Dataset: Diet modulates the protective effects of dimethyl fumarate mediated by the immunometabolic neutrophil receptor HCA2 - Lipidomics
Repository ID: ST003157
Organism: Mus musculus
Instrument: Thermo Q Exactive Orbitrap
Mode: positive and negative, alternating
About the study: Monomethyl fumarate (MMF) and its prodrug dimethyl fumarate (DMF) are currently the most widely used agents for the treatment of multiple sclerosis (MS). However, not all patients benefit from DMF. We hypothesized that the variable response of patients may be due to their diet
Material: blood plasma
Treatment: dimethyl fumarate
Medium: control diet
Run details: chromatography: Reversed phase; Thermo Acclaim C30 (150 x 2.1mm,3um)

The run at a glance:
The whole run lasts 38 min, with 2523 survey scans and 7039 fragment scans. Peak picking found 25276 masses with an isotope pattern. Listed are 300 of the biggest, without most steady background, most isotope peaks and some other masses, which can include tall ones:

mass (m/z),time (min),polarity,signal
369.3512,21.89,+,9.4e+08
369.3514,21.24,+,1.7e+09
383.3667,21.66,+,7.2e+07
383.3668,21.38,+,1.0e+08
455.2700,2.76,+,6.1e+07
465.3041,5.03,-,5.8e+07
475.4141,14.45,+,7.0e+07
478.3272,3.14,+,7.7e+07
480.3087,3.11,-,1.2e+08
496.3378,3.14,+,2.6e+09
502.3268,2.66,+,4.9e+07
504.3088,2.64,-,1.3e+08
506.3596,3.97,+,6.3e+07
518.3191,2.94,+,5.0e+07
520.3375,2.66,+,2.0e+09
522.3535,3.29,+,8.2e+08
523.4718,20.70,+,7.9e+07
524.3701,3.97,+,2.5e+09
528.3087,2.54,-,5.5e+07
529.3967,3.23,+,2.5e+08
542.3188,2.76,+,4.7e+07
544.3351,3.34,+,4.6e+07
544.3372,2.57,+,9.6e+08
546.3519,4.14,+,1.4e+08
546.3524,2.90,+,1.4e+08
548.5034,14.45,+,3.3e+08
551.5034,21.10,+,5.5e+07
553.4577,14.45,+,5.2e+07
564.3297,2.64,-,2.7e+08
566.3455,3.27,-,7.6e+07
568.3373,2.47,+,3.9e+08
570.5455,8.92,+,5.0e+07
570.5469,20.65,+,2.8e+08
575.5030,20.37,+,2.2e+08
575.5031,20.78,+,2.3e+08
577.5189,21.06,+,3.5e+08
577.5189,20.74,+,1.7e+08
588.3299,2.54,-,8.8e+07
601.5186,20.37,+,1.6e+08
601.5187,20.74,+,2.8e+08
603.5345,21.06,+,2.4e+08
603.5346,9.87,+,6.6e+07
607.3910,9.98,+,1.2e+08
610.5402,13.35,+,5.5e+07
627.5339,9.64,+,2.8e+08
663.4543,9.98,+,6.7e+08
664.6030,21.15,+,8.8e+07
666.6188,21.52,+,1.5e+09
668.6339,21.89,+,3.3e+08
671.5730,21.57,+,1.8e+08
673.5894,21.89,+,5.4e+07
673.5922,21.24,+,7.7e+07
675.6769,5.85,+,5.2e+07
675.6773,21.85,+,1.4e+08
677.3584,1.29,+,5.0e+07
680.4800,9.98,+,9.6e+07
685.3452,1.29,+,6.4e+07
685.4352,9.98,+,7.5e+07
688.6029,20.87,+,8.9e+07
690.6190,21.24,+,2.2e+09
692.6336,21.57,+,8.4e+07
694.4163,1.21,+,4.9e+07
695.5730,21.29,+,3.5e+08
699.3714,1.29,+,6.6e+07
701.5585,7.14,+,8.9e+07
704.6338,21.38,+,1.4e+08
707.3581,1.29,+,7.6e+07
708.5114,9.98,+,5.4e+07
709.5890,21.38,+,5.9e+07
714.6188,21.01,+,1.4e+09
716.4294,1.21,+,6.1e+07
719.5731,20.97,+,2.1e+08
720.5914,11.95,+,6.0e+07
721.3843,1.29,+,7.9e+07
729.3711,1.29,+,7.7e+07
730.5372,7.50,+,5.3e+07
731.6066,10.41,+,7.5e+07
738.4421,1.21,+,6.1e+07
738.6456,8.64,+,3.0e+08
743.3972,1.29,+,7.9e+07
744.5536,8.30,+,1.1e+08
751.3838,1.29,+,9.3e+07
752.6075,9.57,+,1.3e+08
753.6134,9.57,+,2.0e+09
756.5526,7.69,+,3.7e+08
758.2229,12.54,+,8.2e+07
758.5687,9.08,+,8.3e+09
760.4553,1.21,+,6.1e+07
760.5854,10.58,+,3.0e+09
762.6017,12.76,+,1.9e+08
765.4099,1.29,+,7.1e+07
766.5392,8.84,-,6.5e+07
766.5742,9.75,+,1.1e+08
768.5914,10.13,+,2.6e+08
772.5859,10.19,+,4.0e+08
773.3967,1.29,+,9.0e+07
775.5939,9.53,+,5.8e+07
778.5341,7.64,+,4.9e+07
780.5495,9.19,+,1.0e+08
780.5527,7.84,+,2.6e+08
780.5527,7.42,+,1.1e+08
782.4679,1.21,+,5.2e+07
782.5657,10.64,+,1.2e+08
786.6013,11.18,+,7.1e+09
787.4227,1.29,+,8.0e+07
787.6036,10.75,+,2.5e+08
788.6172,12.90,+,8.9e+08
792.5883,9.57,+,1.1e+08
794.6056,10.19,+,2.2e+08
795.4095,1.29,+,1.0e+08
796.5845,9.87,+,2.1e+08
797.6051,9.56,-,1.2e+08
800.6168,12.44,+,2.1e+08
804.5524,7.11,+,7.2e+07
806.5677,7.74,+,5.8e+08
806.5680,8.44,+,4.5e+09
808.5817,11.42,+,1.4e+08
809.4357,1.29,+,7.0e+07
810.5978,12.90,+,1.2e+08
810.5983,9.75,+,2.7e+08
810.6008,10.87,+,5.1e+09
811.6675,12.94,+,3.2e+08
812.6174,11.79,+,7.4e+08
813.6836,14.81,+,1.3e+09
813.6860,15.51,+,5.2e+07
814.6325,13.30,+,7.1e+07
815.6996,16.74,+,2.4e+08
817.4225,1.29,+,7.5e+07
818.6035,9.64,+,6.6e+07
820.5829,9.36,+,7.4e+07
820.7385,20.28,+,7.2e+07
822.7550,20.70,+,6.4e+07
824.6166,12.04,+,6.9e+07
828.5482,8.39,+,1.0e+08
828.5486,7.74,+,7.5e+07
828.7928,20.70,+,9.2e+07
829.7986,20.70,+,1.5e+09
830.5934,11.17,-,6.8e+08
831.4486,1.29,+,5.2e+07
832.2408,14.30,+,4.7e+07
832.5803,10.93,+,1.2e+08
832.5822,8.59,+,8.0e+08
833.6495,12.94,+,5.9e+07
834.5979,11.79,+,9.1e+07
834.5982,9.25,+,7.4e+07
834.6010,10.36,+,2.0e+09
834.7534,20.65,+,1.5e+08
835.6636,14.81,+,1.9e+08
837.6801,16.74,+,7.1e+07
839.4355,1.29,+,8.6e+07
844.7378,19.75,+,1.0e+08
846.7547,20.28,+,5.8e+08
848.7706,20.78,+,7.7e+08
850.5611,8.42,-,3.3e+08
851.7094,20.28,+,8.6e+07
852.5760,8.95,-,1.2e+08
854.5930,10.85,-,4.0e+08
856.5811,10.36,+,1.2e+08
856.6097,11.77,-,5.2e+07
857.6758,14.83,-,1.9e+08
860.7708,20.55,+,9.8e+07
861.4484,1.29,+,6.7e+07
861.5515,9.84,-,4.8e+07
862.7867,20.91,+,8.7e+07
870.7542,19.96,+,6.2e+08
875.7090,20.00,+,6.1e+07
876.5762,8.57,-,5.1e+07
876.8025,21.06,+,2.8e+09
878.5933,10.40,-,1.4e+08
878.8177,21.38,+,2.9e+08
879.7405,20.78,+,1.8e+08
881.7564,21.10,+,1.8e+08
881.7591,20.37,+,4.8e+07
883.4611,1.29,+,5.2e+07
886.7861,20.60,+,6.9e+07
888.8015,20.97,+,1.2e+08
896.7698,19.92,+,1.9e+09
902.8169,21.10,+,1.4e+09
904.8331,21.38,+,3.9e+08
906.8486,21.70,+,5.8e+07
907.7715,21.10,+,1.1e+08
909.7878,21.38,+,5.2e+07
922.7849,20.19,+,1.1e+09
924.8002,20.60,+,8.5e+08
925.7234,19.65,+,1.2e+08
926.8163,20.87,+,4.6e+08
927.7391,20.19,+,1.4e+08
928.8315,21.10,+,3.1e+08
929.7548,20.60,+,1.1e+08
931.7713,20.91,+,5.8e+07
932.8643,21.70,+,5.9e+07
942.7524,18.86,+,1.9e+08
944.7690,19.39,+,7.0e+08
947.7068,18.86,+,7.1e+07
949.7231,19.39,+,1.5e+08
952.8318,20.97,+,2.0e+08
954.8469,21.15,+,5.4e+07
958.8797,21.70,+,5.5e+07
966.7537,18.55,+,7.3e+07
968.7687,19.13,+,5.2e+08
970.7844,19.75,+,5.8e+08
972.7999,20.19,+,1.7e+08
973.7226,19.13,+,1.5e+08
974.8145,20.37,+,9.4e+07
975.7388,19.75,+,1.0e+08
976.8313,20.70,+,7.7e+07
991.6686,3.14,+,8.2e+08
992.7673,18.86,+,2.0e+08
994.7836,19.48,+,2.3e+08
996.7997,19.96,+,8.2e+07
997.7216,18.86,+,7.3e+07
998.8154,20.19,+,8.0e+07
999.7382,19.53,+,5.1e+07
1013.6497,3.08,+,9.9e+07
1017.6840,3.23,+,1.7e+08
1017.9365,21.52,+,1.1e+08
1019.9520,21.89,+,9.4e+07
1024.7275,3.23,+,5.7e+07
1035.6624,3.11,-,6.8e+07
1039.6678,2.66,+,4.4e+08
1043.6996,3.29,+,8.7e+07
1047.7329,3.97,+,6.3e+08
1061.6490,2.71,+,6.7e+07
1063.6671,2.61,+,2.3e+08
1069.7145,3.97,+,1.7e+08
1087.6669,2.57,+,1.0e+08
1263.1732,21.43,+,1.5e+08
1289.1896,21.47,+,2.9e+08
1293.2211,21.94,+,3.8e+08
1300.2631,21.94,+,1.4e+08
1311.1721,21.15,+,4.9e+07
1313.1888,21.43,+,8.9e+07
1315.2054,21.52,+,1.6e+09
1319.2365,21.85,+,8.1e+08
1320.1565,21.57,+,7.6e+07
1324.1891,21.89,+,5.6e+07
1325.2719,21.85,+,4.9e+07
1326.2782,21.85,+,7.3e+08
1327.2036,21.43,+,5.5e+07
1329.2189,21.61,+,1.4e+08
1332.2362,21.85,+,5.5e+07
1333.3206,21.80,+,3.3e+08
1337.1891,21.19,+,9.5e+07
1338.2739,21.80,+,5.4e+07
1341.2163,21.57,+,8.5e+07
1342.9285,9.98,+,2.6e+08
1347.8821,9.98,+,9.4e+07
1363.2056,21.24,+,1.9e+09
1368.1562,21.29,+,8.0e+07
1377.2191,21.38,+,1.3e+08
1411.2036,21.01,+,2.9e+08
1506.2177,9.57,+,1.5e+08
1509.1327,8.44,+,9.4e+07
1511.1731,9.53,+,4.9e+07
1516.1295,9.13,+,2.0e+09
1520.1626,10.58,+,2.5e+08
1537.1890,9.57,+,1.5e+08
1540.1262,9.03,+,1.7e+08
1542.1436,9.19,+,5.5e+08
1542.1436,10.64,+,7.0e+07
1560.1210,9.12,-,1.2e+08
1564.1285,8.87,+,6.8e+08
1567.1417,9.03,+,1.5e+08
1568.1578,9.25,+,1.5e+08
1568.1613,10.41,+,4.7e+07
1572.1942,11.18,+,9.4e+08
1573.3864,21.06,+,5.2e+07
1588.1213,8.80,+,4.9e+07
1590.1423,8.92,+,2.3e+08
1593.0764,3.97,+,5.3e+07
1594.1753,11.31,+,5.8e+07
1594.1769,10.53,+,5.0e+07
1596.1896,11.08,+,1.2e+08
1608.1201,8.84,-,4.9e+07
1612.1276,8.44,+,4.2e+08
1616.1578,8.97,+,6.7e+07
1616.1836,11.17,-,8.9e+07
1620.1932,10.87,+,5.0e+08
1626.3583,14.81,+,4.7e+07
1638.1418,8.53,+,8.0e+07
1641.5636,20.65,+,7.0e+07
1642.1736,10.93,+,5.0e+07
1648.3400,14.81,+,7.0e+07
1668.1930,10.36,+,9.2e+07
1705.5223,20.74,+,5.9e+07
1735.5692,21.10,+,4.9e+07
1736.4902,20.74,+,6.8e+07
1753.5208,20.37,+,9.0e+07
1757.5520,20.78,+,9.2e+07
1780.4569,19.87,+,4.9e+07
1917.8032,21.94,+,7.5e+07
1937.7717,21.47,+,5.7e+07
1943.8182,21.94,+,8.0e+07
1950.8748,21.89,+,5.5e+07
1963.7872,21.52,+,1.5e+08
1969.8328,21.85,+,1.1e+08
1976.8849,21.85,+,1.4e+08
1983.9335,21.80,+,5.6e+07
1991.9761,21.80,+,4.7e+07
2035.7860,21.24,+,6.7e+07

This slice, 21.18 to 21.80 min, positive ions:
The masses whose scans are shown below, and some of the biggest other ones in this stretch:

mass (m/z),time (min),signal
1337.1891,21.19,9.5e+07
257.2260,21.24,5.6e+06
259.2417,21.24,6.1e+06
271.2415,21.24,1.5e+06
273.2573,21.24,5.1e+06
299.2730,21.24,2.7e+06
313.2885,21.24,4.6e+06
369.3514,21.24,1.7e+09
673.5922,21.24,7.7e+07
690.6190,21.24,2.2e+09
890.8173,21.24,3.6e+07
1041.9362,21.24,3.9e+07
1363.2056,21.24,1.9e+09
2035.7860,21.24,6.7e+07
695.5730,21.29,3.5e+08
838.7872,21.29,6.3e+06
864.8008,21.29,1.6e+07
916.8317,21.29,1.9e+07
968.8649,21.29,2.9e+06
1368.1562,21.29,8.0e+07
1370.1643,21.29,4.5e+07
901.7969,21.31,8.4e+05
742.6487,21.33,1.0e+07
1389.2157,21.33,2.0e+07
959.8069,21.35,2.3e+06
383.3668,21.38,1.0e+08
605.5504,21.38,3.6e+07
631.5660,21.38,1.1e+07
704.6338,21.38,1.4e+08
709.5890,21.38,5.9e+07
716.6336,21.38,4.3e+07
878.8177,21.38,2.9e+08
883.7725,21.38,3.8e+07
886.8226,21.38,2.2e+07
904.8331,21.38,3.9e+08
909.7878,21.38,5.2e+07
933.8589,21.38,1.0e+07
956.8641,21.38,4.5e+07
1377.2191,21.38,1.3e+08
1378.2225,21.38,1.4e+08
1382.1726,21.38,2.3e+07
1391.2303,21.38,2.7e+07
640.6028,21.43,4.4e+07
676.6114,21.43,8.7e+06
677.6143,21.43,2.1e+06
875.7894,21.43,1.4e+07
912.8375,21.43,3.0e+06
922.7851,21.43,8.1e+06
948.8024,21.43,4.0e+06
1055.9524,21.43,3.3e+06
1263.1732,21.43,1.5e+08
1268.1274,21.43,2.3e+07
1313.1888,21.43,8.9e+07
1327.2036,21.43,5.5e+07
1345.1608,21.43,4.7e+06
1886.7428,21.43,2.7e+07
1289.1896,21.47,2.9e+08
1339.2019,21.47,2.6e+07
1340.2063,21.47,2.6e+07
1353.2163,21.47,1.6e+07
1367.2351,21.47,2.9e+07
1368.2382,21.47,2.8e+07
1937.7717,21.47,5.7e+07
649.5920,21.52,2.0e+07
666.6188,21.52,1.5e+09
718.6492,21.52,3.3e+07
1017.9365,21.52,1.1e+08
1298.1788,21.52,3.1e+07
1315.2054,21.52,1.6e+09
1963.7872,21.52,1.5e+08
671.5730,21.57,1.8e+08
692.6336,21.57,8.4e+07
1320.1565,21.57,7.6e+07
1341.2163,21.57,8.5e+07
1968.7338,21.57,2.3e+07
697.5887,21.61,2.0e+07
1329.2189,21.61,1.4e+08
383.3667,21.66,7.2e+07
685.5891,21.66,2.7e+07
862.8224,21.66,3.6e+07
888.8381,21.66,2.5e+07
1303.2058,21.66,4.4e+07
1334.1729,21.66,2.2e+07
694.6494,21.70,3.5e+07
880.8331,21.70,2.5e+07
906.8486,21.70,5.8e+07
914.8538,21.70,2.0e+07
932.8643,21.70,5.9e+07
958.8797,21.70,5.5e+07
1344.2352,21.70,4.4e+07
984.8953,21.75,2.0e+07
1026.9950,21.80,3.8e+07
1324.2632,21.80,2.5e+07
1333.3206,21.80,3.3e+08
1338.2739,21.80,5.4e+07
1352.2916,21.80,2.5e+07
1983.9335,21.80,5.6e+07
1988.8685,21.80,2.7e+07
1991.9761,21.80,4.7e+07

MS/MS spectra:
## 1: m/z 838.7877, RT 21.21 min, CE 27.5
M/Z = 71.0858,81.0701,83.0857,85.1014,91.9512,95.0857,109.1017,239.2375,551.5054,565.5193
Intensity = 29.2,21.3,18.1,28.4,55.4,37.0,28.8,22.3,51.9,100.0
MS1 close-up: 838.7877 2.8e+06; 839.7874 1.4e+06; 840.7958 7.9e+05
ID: Level 3: TG 49:0 | C52H100O6 | [M+NH4]+.
Peak formulas, by exact mass: 565.5193 C36H69O4+; 551.5054 C35H67O4+; 239.2375 C16H31O+; 109.1017 C8H13+; 95.0857 C7H11+; 85.1014 C6H13+; 83.0857 C6H11+; 81.0701 C6H9+; 71.0858 C5H11+

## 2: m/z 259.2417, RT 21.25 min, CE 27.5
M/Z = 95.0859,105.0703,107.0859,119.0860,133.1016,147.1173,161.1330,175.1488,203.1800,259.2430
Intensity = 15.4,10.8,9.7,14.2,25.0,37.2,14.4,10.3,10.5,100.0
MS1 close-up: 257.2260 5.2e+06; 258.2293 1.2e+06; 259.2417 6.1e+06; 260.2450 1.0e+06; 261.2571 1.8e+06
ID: Ion formula C19H31+; adduct and structure open.
Peak formulas, by exact mass: 259.2430 C19H31+ precursor; 203.1800 C15H23+ (loss of C4H8); 175.1488 C13H19+ (loss of C6H12); 161.1330 C12H17+ (loss of C7H14); 147.1173 C11H15+; 133.1016 C10H13+; 119.0860 C9H11+; 107.0859 C8H11+; 105.0703 C8H9+; 95.0859 C7H11+

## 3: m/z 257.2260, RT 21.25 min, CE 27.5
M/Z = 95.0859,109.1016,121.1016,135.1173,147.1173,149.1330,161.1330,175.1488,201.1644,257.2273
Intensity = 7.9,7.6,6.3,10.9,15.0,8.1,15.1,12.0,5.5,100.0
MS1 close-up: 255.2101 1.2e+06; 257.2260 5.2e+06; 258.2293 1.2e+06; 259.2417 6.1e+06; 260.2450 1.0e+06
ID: Ion formula C19H29+; adduct and structure open. Class: Steroids and steroid derivatives.
Candidates, with the chance of each: Androstane-3,17-diol, CC12CCC3C(CCC4CC(O)CCC43C)C1CCC2O as [M+H-2H2O]+ 0.17; CC12CCCC1C1CC=C3CC(O)CCC3(C)C1CC2 as [M+H-H2O]+ 0.09; CC12CCCC=C1CCC1C2CCC2(C)C(O)CCC12 as [M+H-H2O]+ 0.09; other 0.65
Peak formulas, by exact mass: 257.2273 C19H29+ precursor; 201.1644 C15H21+ (loss of C4H8); 175.1488 C13H19+ (loss of C6H10); 161.1330 C12H17+ (loss of C7H12); 149.1330 C11H17+; 147.1173 C11H15+; 135.1173 C10H15+; 121.1016 C9H13+; 109.1016 C8H13+; 95.0859 C7H11+

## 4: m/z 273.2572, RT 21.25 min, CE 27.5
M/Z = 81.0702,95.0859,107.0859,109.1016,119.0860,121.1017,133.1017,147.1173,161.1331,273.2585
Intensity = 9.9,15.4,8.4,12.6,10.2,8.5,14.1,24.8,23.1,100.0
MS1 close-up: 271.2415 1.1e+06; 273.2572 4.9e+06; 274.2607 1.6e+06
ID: Ion formula C20H33+; adduct and structure open.
Peak formulas, by exact mass: 273.2585 C20H33+ precursor; 161.1331 C12H17+; 147.1173 C11H15+; 133.1017 C10H13+; 121.1017 C9H13+; 119.0860 C9H11+; 109.1016 C8H13+; 107.0859 C8H11+; 95.0859 C7H11+; 81.0702 C6H9+

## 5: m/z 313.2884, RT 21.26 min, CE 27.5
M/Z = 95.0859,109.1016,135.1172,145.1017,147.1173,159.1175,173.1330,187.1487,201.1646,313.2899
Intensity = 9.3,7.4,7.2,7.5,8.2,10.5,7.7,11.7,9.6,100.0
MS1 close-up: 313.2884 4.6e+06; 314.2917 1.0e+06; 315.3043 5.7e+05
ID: Ion formula C23H37+; adduct and structure open.
Peak formulas, by exact mass: 313.2899 C23H37+ precursor; 201.1646 C15H21+; 187.1487 C14H19+; 173.1330 C13H17+; 159.1175 C12H15+; 147.1173 C11H15+; 145.1017 C11H13+; 135.1172 C10H15+; 109.1016 C8H13+; 95.0859 C7H11+

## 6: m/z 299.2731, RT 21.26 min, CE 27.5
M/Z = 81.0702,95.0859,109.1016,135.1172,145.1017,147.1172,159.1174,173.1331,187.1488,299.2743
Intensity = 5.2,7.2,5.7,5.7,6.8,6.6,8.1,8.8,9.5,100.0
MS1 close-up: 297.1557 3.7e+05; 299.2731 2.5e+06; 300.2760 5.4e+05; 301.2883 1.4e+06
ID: Ion formula C22H35+; adduct and structure open.
Peak formulas, by exact mass: 299.2743 C22H35+ precursor; 187.1488 C14H19+; 173.1331 C13H17+; 159.1174 C12H15+; 147.1172 C11H15+; 145.1017 C11H13+; 135.1172 C10H15+; 109.1016 C8H13+; 95.0859 C7H11+; 81.0702 C6H9+

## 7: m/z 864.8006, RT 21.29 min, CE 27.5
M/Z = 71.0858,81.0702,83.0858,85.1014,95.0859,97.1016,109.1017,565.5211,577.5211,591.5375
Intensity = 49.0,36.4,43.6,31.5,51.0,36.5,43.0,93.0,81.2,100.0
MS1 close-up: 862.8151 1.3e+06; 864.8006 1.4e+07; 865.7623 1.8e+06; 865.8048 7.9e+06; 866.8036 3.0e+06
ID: Lipid: TG 51:1 (C54H102O6, [M+NH4]+). Sum composition; the individual chains are not resolved.
Peak formulas, by exact mass: 591.5375 C38H71O4+; 577.5211 C37H69O4+; 565.5211 C36H69O4+; 109.1017 C8H13+; 97.1016 C7H13+; 95.0859 C7H11+; 85.1014 C6H13+; 83.0858 C6H11+; 81.0702 C6H9+; 71.0858 C5H11+

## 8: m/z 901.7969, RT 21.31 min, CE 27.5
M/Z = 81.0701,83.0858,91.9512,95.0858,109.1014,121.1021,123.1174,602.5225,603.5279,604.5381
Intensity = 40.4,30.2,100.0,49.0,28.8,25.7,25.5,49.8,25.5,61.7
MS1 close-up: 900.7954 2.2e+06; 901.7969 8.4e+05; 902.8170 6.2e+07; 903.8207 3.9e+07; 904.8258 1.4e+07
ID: Tentative composition C56H105N2O6+. This ion alone may not settle the call.
Peak formulas, by exact mass: 603.5279 C38H69NO4+•; 123.1174 C9H15+; 121.1021 C9H13+; 109.1014 C8H13+; 95.0858 C7H11+; 83.0858 C6H11+; 81.0701 C6H9+

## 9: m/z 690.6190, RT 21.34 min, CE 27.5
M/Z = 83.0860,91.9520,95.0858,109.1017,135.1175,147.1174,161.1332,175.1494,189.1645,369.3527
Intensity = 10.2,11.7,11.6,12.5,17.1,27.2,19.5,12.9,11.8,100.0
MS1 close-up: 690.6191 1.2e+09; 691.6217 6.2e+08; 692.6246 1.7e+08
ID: Level 3: CE 20:4 | C47H76O2 | [M+NH4]+.
Peak formulas, by exact mass: 369.3527 C27H45+; 189.1645 C14H21+; 175.1494 C13H19+; 161.1332 C12H17+; 147.1174 C11H15+; 135.1175 C10H15+; 109.1017 C8H13+; 95.0858 C7H11+; 83.0860 C6H11+

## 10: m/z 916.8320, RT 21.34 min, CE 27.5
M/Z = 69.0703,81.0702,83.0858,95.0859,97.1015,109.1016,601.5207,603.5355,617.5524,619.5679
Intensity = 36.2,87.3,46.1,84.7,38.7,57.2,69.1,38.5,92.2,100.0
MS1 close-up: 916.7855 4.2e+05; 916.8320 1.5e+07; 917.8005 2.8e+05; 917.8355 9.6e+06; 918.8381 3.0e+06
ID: Level 3: TG 55:3 | C58H106O6 | [M+NH4]+. Sum composition; the individual chains are not resolved.
Peak formulas, by exact mass: 619.5679 C40H75O4+; 617.5524 C40H73O4+; 603.5355 C39H71O4+; 601.5207 C39H69O4+; 109.1016 C8H13+; 97.1015 C7H13+; 95.0859 C7H11+; 83.0858 C6H11+; 81.0702 C6H9+; 69.0703 C5H9+

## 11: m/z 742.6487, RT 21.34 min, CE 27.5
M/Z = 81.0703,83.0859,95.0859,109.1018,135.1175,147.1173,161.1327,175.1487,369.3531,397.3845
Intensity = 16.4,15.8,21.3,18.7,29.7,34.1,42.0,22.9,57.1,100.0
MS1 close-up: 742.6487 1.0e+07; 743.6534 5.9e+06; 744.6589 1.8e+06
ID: Fragments are those of a cholesteryl ester. Mass fits CE 24:6, C51H80O2, as [M+NH4]+. The chain is known only by its carbons and double bonds.
Peak formulas, by exact mass: 397.3845 C29H49+; 369.3531 C27H45+; 175.1487 C13H19+; 161.1327 C12H17+; 147.1173 C11H15+; 135.1175 C10H15+; 109.1018 C8H13+; 95.0859 C7H11+; 83.0859 C6H11+; 81.0703 C6H9+

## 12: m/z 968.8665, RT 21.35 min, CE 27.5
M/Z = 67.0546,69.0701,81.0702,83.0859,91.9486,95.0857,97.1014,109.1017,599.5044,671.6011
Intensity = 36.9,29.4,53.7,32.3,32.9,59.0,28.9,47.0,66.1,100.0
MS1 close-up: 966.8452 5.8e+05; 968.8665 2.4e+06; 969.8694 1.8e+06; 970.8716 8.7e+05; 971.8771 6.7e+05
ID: Lipid: TG 59:5 (C62H110O6, [M+NH4]+). Only the total of carbons and double bonds is known.
Peak formulas, by exact mass: 671.6011 C44H79O4+; 599.5044 C39H67O4+; 109.1017 C8H13+; 97.1014 C7H13+; 95.0857 C7H11+; 83.0859 C6H11+; 81.0702 C6H9+; 69.0701 C5H9+; 67.0546 C5H7+

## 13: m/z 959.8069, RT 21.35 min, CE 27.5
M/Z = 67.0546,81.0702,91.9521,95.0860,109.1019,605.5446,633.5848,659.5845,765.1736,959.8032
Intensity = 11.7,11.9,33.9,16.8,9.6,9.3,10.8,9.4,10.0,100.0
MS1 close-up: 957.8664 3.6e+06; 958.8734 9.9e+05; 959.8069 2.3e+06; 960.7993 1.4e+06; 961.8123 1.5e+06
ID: Ion formula C61H108NaO6+; adduct and structure open. Class: Glycerolipids. A better scan would help confirm this.
Peak formulas, by exact mass: 959.8032 C61H108NaO6+ precursor; 109.1019 C8H13+; 95.0860 C7H11+; 81.0702 C6H9+; 67.0546 C5H7+

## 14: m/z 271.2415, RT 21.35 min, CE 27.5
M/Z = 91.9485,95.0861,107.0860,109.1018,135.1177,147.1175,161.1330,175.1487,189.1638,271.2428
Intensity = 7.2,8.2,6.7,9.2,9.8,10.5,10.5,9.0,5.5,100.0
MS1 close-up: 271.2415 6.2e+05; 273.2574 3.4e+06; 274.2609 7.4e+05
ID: Ion formula C20H31+; adduct and structure open.
Peak formulas, by exact mass: 271.2428 C20H31+ precursor; 189.1638 C14H21+ (loss of C6H10); 175.1487 C13H19+ (loss of C7H12); 161.1330 C12H17+; 147.1175 C11H15+; 135.1177 C10H15+; 109.1018 C8H13+; 107.0860 C8H11+; 95.0861 C7H11+

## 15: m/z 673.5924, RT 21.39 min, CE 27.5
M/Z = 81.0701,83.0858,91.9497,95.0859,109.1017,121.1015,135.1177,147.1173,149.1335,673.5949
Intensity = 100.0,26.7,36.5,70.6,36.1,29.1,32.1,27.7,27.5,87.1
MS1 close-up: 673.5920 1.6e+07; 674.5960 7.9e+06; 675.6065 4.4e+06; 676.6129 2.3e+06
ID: Comes out with scan 9, and the two masses fit one molecule, C47H76O2, as [M+NH4]+ there and [M+H]+ here. Likely the lipid CE 20:4 (C47H76O2, [M+H]+).
Peak formulas, by exact mass: 673.5949 C47H77O2+ precursor; 149.1335 C11H17+; 147.1173 C11H15+; 135.1177 C10H15+; 121.1015 C9H13+; 109.1017 C8H13+; 95.0859 C7H11+; 83.0858 C6H11+; 81.0701 C6H9+

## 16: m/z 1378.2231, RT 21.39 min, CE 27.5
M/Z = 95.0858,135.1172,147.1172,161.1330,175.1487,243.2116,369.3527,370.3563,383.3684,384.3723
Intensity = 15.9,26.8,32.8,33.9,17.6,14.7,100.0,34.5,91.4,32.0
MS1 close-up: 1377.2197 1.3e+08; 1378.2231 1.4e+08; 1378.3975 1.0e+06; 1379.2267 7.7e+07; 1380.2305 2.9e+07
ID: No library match. No confident formula. Fragments with one fitting formula: 161.1330 C12H17+, 147.1172 C11H15+, 135.1172 C10H15+, 95.0858 C7H11+.

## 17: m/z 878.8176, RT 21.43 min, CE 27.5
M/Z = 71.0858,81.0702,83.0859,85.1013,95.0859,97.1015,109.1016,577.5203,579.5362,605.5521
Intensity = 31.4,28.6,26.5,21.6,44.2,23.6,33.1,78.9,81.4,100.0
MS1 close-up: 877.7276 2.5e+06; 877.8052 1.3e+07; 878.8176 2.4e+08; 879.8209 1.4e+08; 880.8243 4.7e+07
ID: [M+NH4]+ of TG 52:1, C55H104O6 (rule-based lipid annotation).
Peak formulas, by exact mass: 605.5521 C39H73O4+; 579.5362 C37H71O4+; 577.5203 C37H69O4+; 109.1016 C8H13+; 97.1015 C7H13+; 95.0859 C7H11+; 85.1013 C6H13+; 83.0859 C6H11+; 81.0702 C6H9+; 71.0858 C5H11+

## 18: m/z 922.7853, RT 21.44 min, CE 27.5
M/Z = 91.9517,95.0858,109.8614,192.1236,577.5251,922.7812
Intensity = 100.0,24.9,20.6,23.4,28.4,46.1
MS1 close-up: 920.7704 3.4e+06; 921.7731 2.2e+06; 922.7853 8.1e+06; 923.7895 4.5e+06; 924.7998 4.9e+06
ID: Tentative composition C59H104NO6+.

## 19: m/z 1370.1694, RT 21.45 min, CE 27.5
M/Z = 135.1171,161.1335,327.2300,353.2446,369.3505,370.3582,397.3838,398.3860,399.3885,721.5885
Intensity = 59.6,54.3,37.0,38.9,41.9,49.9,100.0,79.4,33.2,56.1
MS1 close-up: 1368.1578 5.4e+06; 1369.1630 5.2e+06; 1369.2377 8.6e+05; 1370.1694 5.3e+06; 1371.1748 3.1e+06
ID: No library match. No confident formula. Fragments with one fitting formula: 161.1335 C12H17+, 135.1171 C10H15+.

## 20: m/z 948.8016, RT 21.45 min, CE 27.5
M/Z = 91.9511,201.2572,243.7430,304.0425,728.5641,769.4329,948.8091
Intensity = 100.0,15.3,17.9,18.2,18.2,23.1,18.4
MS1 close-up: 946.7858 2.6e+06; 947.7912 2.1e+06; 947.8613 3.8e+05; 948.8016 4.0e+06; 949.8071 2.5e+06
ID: Ion formula C59H107NNaO6+; adduct and structure open. This ion alone may not settle the call. Much of the strong signal is not assigned to this ion.

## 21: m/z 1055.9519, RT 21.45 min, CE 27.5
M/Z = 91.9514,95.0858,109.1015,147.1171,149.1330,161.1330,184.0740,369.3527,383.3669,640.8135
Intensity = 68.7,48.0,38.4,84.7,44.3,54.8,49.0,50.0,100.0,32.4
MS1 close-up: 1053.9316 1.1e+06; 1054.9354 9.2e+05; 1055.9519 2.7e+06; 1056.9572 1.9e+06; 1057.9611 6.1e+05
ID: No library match. No confident formula. Fragments with one fitting formula: 161.1330 C12H17+, 149.1330 C11H17+, 147.1171 C11H15+, 109.1015 C8H13+, 95.0858 C7H11+.

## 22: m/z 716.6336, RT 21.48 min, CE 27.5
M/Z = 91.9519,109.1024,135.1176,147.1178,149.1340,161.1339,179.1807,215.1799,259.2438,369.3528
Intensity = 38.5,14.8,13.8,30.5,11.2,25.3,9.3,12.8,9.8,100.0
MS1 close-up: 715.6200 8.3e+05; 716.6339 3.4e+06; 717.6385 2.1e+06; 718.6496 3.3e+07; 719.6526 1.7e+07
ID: [M+NH4]+ of CE 22:5, C49H78O2 (rule-based lipid annotation).
Peak formulas, by exact mass: 369.3528 C27H45+; 259.2438 C19H31+; 215.1799 C16H23+; 179.1807 C13H23+; 161.1339 C12H17+; 149.1340 C11H17+; 147.1178 C11H15+; 135.1176 C10H15+; 109.1024 C8H13+

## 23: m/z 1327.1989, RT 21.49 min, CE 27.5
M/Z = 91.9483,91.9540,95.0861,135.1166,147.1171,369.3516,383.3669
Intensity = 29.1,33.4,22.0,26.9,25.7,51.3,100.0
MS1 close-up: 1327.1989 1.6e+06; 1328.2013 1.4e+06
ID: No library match. No confident formula. Fragments with one fitting formula: 147.1171 C11H15+, 135.1166 C10H15+, 95.0861 C7H11+.

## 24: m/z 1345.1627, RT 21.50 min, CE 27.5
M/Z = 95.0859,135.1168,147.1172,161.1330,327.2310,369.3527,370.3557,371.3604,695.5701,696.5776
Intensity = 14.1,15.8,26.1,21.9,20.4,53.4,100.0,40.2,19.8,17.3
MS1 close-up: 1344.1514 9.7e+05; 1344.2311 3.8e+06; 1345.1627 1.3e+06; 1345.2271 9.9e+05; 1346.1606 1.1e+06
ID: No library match. No confident formula. Fragments with one fitting formula: 161.1330 C12H17+, 147.1172 C11H15+, 135.1168 C10H15+, 95.0859 C7H11+.

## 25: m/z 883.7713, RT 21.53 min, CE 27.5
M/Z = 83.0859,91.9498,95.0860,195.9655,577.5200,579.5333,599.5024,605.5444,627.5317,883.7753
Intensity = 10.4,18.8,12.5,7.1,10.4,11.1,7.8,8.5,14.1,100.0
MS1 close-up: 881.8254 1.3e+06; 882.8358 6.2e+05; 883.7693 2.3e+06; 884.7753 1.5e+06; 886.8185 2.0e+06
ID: Elutes with scan 17, and together they fit one molecule, C55H104O6, as [M+NH4]+ there and [M+Na]+ here. The ion is then C55H104NaO6+.
Peak formulas, by exact mass: 883.7753 C55H104NaO6+ precursor; 627.5317 C39H72NaO4+; 599.5024 C37H68NaO4+; 95.0860 C7H11+; 83.0859 C6H11+

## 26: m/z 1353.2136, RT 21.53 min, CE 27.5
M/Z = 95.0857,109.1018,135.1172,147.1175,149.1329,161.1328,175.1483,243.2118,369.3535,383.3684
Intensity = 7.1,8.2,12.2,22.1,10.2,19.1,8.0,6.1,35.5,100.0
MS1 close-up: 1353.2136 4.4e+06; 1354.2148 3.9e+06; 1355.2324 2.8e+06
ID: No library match. No confident formula. Fragments with one fitting formula: 161.1328 C12H17+, 149.1329 C11H17+, 147.1175 C11H15+, 135.1172 C10H15+, 109.1018 C8H13+, 95.0857 C7H11+.

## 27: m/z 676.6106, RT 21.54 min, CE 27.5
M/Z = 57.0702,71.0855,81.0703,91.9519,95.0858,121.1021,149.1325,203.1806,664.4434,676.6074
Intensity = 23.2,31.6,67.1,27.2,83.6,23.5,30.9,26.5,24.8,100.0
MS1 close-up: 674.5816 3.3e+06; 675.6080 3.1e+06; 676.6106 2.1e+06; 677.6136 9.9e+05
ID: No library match. No confident formula. Fragments with one fitting formula: 149.1325 C11H17+, 121.1021 C9H13+, 95.0858 C7H11+, 81.0703 C6H9+, 71.0855 C5H11+, 57.0702 C4H9+.

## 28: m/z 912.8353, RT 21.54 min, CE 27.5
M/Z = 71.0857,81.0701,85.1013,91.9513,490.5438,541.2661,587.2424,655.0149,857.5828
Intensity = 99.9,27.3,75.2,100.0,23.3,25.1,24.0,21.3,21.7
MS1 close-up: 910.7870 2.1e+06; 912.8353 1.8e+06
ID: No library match. No confident formula. Fragments with one fitting formula: 85.1013 C6H13+, 81.0701 C6H9+, 71.0857 C5H11+.

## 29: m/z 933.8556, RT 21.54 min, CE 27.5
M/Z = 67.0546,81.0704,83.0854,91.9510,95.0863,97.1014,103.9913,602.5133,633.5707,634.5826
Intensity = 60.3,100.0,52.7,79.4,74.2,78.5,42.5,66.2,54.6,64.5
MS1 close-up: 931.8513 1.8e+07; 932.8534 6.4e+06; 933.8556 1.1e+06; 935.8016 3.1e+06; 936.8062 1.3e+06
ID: Tentative composition C58H113N2O6+. This ion alone may not settle the call.
Peak formulas, by exact mass: 634.5826 C40H76NO4+; 633.5707 C40H75NO4+•; 97.1014 C7H13+; 95.0863 C7H11+; 83.0854 C6H11+; 81.0704 C6H9+; 67.0546 C5H7+

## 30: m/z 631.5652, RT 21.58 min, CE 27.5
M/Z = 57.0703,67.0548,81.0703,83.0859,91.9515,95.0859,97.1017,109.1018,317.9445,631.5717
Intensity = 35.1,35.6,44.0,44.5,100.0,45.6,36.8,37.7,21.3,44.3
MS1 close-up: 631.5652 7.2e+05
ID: Tentative composition C41H75O4+.
Peak formulas, by exact mass: 631.5717 C41H75O4+ precursor; 109.1018 C8H13+; 97.1017 C7H13+; 95.0859 C7H11+; 83.0859 C6H11+; 81.0703 C6H9+; 67.0548 C5H7+; 57.0703 C4H9+

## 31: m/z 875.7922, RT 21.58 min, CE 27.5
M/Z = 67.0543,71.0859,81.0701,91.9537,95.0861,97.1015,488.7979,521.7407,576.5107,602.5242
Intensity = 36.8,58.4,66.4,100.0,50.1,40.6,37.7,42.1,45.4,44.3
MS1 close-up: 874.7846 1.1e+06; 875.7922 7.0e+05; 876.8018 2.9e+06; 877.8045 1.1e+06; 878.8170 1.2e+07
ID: Tentative composition C55H104NO6+. The selected precursor is its M+1 isotope peak.

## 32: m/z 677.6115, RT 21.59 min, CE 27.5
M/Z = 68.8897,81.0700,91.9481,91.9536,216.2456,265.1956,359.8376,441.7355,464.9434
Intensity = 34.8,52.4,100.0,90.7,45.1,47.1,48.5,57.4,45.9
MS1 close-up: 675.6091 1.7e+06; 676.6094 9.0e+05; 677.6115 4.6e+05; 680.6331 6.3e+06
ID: Reads as inorganic or metal-containing ion.

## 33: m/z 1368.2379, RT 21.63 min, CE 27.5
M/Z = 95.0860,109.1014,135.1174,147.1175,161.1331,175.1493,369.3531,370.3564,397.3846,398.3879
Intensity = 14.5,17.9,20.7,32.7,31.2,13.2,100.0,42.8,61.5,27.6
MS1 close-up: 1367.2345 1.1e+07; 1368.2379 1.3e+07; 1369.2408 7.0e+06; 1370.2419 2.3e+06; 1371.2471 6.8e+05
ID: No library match. No confident formula. Fragments with one fitting formula: 161.1331 C12H17+, 147.1175 C11H15+, 135.1174 C10H15+, 109.1014 C8H13+, 95.0860 C7H11+.

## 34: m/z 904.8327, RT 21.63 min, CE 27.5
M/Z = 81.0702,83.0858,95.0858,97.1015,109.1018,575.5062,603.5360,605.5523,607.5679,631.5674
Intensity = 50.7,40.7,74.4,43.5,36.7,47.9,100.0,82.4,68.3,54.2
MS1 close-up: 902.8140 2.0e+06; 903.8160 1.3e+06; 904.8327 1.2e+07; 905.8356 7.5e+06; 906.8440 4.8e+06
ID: triacylglycerol; TG 54:2; C57H106O6; [M+NH4]+.
Peak formulas, by exact mass: 631.5674 C41H75O4+; 607.5679 C39H75O4+; 605.5523 C39H73O4+; 603.5360 C39H71O4+; 575.5062 C37H67O4+; 109.1018 C8H13+; 97.1015 C7H13+; 95.0858 C7H11+; 83.0858 C6H11+; 81.0702 C6H9+

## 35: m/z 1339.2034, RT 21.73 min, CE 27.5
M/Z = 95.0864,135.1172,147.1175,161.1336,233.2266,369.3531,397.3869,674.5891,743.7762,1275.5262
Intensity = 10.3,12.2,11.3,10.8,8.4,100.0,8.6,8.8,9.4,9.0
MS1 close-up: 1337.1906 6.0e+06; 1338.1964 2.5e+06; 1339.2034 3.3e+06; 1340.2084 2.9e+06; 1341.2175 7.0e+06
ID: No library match. No confident formula. Fragments with one fitting formula: 161.1336 C12H17+, 147.1175 C11H15+, 135.1172 C10H15+, 95.0864 C7H11+.

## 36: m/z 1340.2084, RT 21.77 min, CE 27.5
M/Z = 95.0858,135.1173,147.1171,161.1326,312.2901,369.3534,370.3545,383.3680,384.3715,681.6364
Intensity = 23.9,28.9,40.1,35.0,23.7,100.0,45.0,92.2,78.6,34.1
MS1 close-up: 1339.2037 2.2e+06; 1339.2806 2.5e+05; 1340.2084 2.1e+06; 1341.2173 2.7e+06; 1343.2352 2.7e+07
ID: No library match. No confident formula. Fragments with one fitting formula: 161.1326 C12H17+, 147.1171 C11H15+, 135.1173 C10H15+, 95.0858 C7H11+.

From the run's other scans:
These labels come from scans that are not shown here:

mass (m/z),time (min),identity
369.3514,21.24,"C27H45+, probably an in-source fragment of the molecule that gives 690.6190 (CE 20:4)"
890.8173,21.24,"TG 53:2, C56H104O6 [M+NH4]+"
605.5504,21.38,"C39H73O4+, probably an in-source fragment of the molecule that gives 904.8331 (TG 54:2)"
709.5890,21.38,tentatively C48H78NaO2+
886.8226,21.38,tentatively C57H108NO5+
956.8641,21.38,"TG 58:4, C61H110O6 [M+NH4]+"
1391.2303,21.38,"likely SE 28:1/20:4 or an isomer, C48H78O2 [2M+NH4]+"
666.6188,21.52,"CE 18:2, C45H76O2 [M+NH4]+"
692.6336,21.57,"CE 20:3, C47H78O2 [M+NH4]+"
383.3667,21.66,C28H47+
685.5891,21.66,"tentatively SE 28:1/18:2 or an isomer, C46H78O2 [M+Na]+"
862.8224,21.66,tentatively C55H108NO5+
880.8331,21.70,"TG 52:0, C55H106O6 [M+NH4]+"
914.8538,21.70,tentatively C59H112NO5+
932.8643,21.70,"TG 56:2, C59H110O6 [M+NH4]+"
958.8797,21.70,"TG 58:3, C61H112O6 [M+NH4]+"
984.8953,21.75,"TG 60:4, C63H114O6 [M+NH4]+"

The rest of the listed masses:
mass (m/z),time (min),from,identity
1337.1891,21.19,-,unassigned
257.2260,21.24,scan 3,C19H29+
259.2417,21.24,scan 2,C19H31+
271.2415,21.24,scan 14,C20H31+
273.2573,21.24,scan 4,C20H33+
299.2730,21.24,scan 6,C22H35+
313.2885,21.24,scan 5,C23H37+
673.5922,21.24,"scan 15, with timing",probably [M+H]+ of the molecule that gives 690.6190 (CE 20:4)
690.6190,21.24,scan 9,"CE 20:4, C47H76O2 [M+NH4]+"
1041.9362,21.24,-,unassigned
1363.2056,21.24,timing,probably [2M+NH4]+ of the molecule that gives 690.6190 (CE 20:4)
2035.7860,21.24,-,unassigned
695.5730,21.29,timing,probably [M+Na]+ of the molecule that gives 690.6190 (CE 20:4)
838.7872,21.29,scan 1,"TG 49:0, C52H100O6 [M+NH4]+"
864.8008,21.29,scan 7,"TG 51:1, C54H102O6 [M+NH4]+"
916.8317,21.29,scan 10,"TG 55:3, C58H106O6 [M+NH4]+"
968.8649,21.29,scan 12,"TG 59:5, C62H110O6 [M+NH4]+"
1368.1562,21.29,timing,probably [2M+Na]+ of the molecule that gives 690.6190 (CE 20:4)
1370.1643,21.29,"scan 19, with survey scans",probably an isotope peak of 1368.1562
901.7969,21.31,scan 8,tentatively C56H105N2O6+
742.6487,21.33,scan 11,"CE 24:6, C51H80O2 [M+NH4]+"
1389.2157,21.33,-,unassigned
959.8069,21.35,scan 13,probably C61H108NaO6+
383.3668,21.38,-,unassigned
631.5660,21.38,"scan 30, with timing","C41H75O4+, probably an in-source fragment of the molecule that gives 904.8331 (TG 54:2)"
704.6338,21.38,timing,probably [M+NH4]+ of the molecule that gives 1391.2303 (likely SE 28:1/20:4 or an isomer)
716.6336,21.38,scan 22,"CE 22:5, C49H78O2 [M+NH4]+"
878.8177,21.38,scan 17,"TG 52:1, C55H104O6 [M+NH4]+"
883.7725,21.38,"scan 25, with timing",probably [M+Na]+ of the molecule that gives 878.8177 (TG 52:1)
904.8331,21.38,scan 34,"TG 54:2, C57H106O6 [M+NH4]+"
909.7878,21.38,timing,probably [M+Na]+ of the molecule that gives 904.8331 (TG 54:2)
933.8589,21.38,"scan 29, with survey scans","probably an isotope peak of 930.8482, and not the ion that its scan alone suggests"
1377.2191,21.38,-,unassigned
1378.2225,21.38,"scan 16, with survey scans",probably an isotope peak of 1377.2191
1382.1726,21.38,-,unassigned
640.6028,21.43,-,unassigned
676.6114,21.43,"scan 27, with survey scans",probably an isotope peak of 675.6077
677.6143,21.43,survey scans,probably an isotope peak of 675.6077
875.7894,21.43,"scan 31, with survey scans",probably an isotope peak of 874.7859
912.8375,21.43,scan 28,unassigned
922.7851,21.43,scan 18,tentatively C59H104NO6+
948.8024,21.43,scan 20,probably C59H107NNaO6+ (the spectrum may be mixed)
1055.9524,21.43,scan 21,unassigned
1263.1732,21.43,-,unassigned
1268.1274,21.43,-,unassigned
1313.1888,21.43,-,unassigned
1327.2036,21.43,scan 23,unassigned
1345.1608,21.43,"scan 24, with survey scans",probably an isotope peak of 1344.1573
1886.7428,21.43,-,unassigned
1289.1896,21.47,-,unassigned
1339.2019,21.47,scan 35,unassigned
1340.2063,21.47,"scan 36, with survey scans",probably an isotope peak of 1339.2019
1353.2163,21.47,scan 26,unassigned
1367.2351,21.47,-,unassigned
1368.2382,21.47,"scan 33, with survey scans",probably an isotope peak of 1367.2351
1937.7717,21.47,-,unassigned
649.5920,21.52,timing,probably [M+H]+ of the molecule that gives 666.6188 (CE 18:2)
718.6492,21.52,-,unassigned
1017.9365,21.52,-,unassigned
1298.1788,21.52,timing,probably [2M+H]+ of the molecule that gives 666.6188 (CE 18:2)
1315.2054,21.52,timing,probably [2M+NH4]+ of the molecule that gives 666.6188 (CE 18:2)
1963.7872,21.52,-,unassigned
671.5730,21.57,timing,probably [M+Na]+ of the molecule that gives 666.6188 (CE 18:2)
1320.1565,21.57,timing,probably [2M+Na]+ of the molecule that gives 666.6188 (CE 18:2)
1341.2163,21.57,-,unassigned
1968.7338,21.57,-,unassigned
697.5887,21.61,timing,probably [M+Na]+ of the molecule that gives 692.6336 (CE 20:3)
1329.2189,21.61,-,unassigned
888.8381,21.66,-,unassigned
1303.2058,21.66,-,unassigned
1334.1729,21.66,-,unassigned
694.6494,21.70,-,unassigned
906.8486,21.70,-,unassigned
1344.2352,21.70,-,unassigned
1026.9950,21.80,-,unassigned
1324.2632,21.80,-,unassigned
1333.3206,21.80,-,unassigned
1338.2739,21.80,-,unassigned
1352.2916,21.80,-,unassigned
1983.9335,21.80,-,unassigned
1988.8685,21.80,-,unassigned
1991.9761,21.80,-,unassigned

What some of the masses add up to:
- At 21.24 min, 6 masses probably come from one molecule, CE 20:4 (C47H76O2): 690.6190 [M+NH4]+, 673.5922 [M+H]+, 695.5730 [M+Na]+, 1368.1562 [2M+Na]+, 1363.2056 [2M+NH4]+ and 369.3514 fragment.
- At 21.38 min, 4 masses probably come from one molecule, TG 54:2 (C57H106O6): 904.8331 [M+NH4]+, 909.7878 [M+Na]+, 605.5504 fragment and 631.5660 fragment.
- At 21.38 min, 2 masses probably come from one molecule, TG 52:1 (C55H104O6): 878.8177 [M+NH4]+ and 883.7725 [M+Na]+.
- At 21.38 min, 2 masses probably come from one molecule, likely SE 28:1/20:4 or an isomer (C48H78O2): 1391.2303 [2M+NH4]+ and 704.6338 [M+NH4]+.
- At 21.52 min, 6 masses probably come from one molecule, CE 18:2 (C45H76O2): 666.6188 [M+NH4]+, 649.5920 [M+H]+, 671.5730 [M+Na]+, 1298.1788 [2M+H]+, 1320.1565 [2M+Na]+ and 1315.2054 [2M+NH4]+.
- At 21.57 min, 2 masses probably come from one molecule, CE 20:3 (C47H78O2): 692.6336 [M+NH4]+ and 697.5887 [M+Na]+.